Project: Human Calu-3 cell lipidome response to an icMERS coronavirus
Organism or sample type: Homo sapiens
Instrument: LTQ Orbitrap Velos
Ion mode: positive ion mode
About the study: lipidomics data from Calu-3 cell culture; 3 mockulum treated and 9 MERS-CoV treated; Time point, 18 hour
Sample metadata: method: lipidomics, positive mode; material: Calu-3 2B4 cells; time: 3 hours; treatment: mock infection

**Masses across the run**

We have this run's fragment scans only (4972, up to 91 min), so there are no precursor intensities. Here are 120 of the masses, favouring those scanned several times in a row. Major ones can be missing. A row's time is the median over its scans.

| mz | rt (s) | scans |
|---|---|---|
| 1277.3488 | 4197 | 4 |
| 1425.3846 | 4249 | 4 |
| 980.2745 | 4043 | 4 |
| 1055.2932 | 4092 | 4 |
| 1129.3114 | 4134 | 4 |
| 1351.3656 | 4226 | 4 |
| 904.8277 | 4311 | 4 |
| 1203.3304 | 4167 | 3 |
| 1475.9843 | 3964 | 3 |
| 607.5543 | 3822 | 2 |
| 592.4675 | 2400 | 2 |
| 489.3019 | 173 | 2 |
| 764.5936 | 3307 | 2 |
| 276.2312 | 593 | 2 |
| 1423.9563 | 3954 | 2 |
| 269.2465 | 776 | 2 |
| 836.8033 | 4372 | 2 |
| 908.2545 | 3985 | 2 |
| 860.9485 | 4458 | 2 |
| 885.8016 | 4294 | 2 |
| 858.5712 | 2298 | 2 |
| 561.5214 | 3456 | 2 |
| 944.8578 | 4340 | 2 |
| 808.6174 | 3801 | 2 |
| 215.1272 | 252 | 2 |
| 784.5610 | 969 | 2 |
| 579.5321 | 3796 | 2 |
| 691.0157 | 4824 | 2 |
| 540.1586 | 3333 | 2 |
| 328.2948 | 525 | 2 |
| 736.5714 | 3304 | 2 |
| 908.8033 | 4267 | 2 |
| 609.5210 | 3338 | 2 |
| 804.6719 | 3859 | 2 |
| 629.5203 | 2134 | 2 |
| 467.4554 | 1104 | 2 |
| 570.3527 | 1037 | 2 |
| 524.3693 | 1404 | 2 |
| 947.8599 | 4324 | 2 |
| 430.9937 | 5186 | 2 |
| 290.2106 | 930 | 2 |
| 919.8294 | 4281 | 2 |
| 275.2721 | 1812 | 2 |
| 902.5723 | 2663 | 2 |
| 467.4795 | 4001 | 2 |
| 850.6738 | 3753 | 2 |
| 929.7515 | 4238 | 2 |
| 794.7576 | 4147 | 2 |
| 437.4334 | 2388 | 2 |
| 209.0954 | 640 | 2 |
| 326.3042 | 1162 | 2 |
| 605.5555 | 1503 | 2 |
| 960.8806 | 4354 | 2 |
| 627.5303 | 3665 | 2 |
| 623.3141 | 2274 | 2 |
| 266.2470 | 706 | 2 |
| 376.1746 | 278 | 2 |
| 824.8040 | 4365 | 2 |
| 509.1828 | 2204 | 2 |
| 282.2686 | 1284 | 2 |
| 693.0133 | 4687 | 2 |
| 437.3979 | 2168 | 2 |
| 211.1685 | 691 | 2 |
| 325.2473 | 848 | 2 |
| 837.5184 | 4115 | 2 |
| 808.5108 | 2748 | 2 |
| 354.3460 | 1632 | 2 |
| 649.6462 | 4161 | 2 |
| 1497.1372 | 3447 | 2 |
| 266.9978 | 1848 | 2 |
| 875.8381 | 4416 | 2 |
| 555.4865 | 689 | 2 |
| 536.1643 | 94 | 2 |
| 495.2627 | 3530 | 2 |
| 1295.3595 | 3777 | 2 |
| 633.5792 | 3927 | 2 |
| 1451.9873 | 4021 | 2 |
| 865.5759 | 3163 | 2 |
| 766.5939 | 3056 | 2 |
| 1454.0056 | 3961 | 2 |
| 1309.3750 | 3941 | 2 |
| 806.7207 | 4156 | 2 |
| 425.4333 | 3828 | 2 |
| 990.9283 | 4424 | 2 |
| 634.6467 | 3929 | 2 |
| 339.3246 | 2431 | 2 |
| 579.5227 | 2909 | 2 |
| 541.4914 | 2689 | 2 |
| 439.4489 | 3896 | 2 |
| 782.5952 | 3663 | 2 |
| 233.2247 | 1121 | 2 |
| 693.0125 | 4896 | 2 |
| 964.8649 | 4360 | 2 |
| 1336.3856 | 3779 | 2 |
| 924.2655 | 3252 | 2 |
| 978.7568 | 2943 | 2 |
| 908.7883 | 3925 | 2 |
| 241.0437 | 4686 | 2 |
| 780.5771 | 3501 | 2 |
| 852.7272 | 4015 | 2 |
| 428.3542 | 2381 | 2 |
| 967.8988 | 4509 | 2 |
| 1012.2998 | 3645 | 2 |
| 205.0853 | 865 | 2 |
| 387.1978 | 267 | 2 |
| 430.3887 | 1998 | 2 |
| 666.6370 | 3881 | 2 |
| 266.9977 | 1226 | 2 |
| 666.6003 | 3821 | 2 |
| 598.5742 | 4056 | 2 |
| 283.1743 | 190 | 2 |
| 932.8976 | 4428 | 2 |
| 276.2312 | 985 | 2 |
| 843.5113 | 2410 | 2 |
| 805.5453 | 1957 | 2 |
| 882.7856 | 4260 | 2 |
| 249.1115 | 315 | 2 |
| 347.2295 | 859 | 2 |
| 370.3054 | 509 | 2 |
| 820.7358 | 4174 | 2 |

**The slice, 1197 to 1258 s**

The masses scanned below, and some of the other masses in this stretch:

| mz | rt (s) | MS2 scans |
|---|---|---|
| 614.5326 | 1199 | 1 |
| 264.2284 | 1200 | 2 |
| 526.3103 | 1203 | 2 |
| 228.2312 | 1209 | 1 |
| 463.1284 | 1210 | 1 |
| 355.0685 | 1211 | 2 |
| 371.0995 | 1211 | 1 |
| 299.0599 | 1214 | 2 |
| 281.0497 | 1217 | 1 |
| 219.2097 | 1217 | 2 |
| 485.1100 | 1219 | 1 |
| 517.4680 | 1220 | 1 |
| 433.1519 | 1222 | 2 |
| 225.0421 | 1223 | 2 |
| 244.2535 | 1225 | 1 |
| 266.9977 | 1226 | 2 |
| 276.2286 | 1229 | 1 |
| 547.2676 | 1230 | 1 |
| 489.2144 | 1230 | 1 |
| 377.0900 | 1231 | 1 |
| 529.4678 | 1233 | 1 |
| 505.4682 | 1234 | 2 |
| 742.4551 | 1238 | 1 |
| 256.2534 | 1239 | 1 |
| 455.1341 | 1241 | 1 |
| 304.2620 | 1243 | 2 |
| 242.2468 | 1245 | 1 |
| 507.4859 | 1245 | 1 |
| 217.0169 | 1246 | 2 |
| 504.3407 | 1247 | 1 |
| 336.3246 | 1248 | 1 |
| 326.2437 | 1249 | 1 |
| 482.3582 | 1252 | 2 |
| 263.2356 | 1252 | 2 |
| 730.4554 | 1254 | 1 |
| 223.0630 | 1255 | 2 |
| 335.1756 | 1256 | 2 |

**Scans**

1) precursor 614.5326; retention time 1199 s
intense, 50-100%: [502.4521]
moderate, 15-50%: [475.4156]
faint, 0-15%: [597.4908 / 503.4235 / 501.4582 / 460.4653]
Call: Likely inorganic or metal-containing ion. A better scan would help confirm this. (p = 0.78)

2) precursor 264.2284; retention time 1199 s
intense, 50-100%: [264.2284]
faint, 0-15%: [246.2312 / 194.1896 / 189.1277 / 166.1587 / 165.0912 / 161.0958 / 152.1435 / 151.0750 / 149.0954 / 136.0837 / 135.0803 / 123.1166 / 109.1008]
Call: Best ion formula, uncertain: C15H31NNaO+. Another ion of the same compound would help confirm this.

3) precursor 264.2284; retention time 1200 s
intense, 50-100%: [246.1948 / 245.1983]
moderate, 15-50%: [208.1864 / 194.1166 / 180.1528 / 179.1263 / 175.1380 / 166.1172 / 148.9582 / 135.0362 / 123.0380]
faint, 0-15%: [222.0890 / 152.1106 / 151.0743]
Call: Best ion formula, uncertain: C15H31NNaO+. Another ion of the same compound would help confirm this. Some main peaks are unassigned, so the spectrum may be mixed.

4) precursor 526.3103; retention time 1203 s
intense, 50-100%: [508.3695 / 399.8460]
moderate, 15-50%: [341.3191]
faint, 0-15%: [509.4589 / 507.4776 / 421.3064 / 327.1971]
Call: Best ion formula, uncertain: C24H49NO9P+. A better scan would help confirm this. Some main peaks are unassigned, so the spectrum may be mixed.

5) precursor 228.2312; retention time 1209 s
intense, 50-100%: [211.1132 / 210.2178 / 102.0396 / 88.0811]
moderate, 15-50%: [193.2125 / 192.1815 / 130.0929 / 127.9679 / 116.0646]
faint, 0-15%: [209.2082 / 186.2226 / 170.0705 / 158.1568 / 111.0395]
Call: Best ion formula, uncertain: C14H30NO+. Some main peaks are unassigned, so the spectrum may be mixed.

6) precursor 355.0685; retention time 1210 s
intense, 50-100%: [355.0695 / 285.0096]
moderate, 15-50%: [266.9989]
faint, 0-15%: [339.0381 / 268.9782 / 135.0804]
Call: Likely siloxane background ion. (p = 0.95)

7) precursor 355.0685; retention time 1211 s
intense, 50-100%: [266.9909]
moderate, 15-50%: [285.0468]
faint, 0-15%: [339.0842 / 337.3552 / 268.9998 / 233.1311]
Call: Likely siloxane background ion. A better scan would help confirm this. (p = 0.93)

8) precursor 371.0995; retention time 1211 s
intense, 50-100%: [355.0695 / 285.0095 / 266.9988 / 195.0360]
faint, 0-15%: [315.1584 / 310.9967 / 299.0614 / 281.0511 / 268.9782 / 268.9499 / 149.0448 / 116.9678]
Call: Likely siloxane background ion. (p = 0.95)

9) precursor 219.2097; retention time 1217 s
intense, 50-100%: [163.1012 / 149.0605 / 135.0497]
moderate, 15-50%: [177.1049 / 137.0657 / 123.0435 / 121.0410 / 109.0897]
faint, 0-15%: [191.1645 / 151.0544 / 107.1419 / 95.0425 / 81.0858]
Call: Composition C16H27+; not identified further. A better scan would help confirm this. Some main peaks are unassigned, so the spectrum may be mixed.

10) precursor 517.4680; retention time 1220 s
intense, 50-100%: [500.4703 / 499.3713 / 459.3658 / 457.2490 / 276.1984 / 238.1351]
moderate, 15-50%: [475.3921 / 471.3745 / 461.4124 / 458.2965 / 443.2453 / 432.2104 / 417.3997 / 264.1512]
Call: Best ion formula, uncertain: C31H62N2NaO2+. Another ion of the same compound would help confirm this.

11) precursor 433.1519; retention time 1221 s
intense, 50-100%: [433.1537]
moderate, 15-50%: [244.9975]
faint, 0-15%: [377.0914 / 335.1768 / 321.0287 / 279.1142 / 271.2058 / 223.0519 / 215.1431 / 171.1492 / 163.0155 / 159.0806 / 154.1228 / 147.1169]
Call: Neutral losses: C4H8 to 377.0914. Small ions: 171.1492 C9H19N2O+, 154.1228 C9H16NO+, 147.1169 C11H15+. No confident formula. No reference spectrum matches.

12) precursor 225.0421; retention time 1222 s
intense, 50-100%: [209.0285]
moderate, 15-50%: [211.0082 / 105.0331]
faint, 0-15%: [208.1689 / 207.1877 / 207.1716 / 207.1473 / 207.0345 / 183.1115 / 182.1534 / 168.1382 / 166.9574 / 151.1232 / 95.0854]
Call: No confident formula. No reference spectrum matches.

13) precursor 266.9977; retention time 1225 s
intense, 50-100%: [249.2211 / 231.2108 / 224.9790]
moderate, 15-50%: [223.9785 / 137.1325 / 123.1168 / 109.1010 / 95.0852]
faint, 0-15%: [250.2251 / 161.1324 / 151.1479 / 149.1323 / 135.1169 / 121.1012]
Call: No confident formula. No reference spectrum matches.

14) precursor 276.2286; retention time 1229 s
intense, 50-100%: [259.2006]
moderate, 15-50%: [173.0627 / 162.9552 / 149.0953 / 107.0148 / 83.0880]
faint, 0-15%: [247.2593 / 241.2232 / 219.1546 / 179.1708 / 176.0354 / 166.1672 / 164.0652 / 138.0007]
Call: Best ion formula, uncertain: C16H31NNaO+. Another ion of the same compound would help confirm this. Some main peaks are unassigned, so the spectrum may be mixed.

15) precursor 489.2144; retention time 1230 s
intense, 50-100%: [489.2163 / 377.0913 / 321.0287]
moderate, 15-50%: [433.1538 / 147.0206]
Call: Neutral losses: C4H8 to 433.1538. Formula candidates: C23H39O7P2+ 0.37; C28H35NaO4P+ 0.09. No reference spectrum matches.

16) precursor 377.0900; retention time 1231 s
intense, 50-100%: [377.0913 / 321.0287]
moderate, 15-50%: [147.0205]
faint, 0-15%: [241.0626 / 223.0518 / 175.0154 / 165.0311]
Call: Likely metal adduct ion. (p = 0.66)

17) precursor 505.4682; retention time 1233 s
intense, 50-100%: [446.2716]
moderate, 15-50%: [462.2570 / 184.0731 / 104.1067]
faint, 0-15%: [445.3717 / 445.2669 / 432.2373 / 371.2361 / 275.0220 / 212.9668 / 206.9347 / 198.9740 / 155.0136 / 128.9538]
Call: Best ion formula, uncertain: C30H62N2NaO2+. Another ion of the same compound would help confirm this.

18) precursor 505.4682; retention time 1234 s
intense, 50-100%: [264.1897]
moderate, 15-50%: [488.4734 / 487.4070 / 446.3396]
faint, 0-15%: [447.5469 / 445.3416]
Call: Best ion formula, uncertain: C30H62N2NaO2+. Another ion of the same compound would help confirm this.

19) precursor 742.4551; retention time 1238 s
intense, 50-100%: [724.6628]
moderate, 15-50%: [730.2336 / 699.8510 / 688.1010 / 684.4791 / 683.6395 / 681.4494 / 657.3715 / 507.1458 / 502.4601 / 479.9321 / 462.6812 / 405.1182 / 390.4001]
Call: No confident formula. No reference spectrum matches.

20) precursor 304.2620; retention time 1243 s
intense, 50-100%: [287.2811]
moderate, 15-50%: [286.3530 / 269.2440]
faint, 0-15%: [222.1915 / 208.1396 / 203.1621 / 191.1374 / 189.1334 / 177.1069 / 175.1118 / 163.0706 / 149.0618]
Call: Best ion formula, uncertain: C20H34NO+. Some main peaks are unassigned, so the spectrum may be mixed.

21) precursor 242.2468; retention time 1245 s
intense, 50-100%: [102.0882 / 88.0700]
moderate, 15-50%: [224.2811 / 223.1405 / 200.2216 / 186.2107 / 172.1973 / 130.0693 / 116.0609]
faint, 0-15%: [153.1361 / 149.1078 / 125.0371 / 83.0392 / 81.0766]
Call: Best ion formula, uncertain: C15H32NO+. A better scan would help confirm this. Some main peaks are unassigned, so the spectrum may be mixed.

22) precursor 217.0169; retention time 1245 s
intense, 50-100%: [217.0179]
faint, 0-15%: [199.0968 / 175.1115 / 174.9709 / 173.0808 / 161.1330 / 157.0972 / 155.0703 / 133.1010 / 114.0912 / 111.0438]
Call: Neutral losses: C3H6 to 174.9709. Small ions: 111.0438 C6H7O2+. No confident formula. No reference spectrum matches.

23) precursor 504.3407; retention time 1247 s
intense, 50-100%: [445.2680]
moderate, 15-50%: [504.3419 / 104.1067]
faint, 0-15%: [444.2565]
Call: C24H52NNaO6P+; most likely C24H52NO6P as [M+Na]+. No structure assigned. (p = 0.99). Class: Glycerophospholipids.
Assigned peaks:
- 104.1067 C5H14NO+
- 445.2680 C21H43NaO6P+ (loss of C3H9N)
- 504.3419 C24H52NNaO6P+ precursor

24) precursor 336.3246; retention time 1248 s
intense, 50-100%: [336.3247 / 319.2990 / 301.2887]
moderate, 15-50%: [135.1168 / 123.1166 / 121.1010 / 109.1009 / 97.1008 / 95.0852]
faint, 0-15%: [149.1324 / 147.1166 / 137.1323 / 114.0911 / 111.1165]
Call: Tentatively the lipid FA 22:2 amide (C22H41NO, [M+H]+). (p = 0.81).
Assigned peaks:
- 95.0852 C7H11+
- 97.1008 C7H13+
- 109.1009 C8H13+
- 111.1165 C8H15+
- 114.0911 C6H12NO+
- 121.1010 C9H13+
- 123.1166 C9H15+
- 135.1168 C10H15+
- 137.1323 C10H17+
- 147.1166 C11H15+
- 149.1324 C11H17+
- 301.2887 C22H37+ (loss of H2O + NH3)
- 319.2990 C22H39O+ (loss of NH3)
- 336.3247 C22H42NO+ precursor

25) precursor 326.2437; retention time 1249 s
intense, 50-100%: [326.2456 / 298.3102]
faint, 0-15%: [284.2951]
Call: Composition C20H33NNaO+; not identified further. Another ion of the same compound would help confirm this.

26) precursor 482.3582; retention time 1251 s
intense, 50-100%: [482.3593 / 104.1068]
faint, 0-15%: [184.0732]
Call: Comes out with scan 23, and the two masses fit one molecule, C24H52NO6P, as [M+Na]+ there and [M+H]+ here. Likely the lipid LPC O-16:0 (C24H52NO6P, [M+H]+). (p = 0.84).
Assigned peaks:
- 104.1068 C5H14NO+
- 184.0732 C5H15NO4P+
- 482.3593 C24H53NO6P+ precursor

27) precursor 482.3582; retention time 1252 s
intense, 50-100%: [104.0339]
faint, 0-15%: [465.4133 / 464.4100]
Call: Comes out with scan 23, and together they fit one molecule, C24H52NO6P, as [M+Na]+ there and [M+H]+ here. Likely the lipid LPC O-16:0 (C24H52NO6P, [M+H]+). A better scan would help confirm this. (p = 0.78).
Assigned peaks:
- 104.0339 C3H6NO3+

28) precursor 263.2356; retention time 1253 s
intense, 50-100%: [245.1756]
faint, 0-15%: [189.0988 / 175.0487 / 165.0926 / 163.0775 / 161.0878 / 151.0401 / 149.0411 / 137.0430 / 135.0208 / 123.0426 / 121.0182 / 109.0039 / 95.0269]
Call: Composition C18H31O+; not identified further. A better scan would help confirm this. Some main peaks are unassigned, so the spectrum may be mixed.

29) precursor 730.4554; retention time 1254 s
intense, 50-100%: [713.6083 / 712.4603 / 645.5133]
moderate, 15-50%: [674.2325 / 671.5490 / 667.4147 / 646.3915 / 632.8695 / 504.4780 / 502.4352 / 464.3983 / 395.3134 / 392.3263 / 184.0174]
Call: Best ion formula, uncertain: C40H70Cl2NO6+. Another ion of the same compound would help confirm this.

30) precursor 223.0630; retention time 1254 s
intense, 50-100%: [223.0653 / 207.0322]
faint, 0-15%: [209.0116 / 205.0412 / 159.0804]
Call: Likely siloxane background ion. (p = 0.95)

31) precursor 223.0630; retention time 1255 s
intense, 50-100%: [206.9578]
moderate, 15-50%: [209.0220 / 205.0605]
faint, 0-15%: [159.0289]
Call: Likely siloxane background ion. A better scan would help confirm this. (p = 0.93)

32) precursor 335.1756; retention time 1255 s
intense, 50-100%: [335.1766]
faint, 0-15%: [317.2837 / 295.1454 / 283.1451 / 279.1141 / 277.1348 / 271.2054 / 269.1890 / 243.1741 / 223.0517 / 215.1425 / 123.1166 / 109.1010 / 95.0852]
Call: Neutral losses: C4H8 to 279.1141. Small ions: 123.1166 C9H15+, 109.1010 C8H13+, 95.0852 C7H11+. Formula candidates: C20H28ClO2+ 0.34. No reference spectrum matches.

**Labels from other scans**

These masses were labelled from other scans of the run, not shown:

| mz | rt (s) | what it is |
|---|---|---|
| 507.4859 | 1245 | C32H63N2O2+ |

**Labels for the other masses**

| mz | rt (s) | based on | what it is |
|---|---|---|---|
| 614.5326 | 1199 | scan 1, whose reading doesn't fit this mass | unknown |
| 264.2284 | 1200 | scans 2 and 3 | tentatively C15H31NNaO+ |
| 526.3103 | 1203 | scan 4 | tentatively C24H49NO9P+ (the spectrum may be mixed) |
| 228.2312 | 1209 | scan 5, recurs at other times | tentatively C14H30NO+ (the spectrum may be mixed) (perhaps background, or a peak's tail) |
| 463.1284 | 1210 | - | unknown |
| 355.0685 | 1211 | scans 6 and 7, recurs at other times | probably a siloxane background ion (perhaps background, or a peak's tail) |
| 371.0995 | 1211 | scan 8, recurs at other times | probably a siloxane background ion (perhaps background, or a peak's tail) |
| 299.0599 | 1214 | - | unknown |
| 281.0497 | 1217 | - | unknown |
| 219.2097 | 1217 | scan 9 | probably C16H27+ (the spectrum may be mixed) |
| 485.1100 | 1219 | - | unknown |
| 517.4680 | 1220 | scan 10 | tentatively C31H62N2NaO2+ |
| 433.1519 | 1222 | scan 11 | unknown |
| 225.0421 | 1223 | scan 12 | unknown |
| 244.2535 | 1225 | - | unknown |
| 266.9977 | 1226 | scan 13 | unknown |
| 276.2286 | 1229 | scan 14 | tentatively C16H31NNaO+ (the spectrum may be mixed) |
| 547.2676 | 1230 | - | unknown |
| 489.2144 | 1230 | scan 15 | unknown |
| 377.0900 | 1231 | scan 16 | probably a metal adduct ion |
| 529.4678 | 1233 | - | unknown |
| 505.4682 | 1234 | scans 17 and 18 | tentatively C30H62N2NaO2+ |
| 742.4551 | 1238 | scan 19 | unknown |
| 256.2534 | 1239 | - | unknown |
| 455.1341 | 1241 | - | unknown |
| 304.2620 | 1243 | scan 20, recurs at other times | tentatively C20H34NO+ (the spectrum may be mixed) (perhaps background, or a peak's tail) |
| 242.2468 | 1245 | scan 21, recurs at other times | tentatively C15H32NO+ (the spectrum may be mixed) (perhaps background, or a peak's tail) |
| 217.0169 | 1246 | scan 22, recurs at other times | unknown (perhaps background, or a peak's tail) |
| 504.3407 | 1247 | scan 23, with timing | probably [M+Na]+ of the molecule that gives 482.3582 (likely LPC O-16:0) |
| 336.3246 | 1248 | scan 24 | tentatively FA 22:2 amide, C22H41NO [M+H]+, usually a lab contaminant |
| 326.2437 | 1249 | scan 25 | probably C20H33NNaO+ |
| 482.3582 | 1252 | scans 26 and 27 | likely LPC O-16:0, C24H52NO6P [M+H]+ |
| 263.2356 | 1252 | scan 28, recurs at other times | probably C18H31O+ (the spectrum may be mixed) (perhaps background, or a peak's tail) |
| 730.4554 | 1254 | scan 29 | tentatively C40H70Cl2NO6+ |
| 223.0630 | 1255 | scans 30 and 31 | probably a siloxane background ion |
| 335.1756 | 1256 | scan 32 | unknown |

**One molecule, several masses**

- At 1252 s, 2 masses probably come from one molecule, likely LPC O-16:0 (C24H52NO6P): 482.3582 [M+H]+ and 504.3407 [M+Na]+.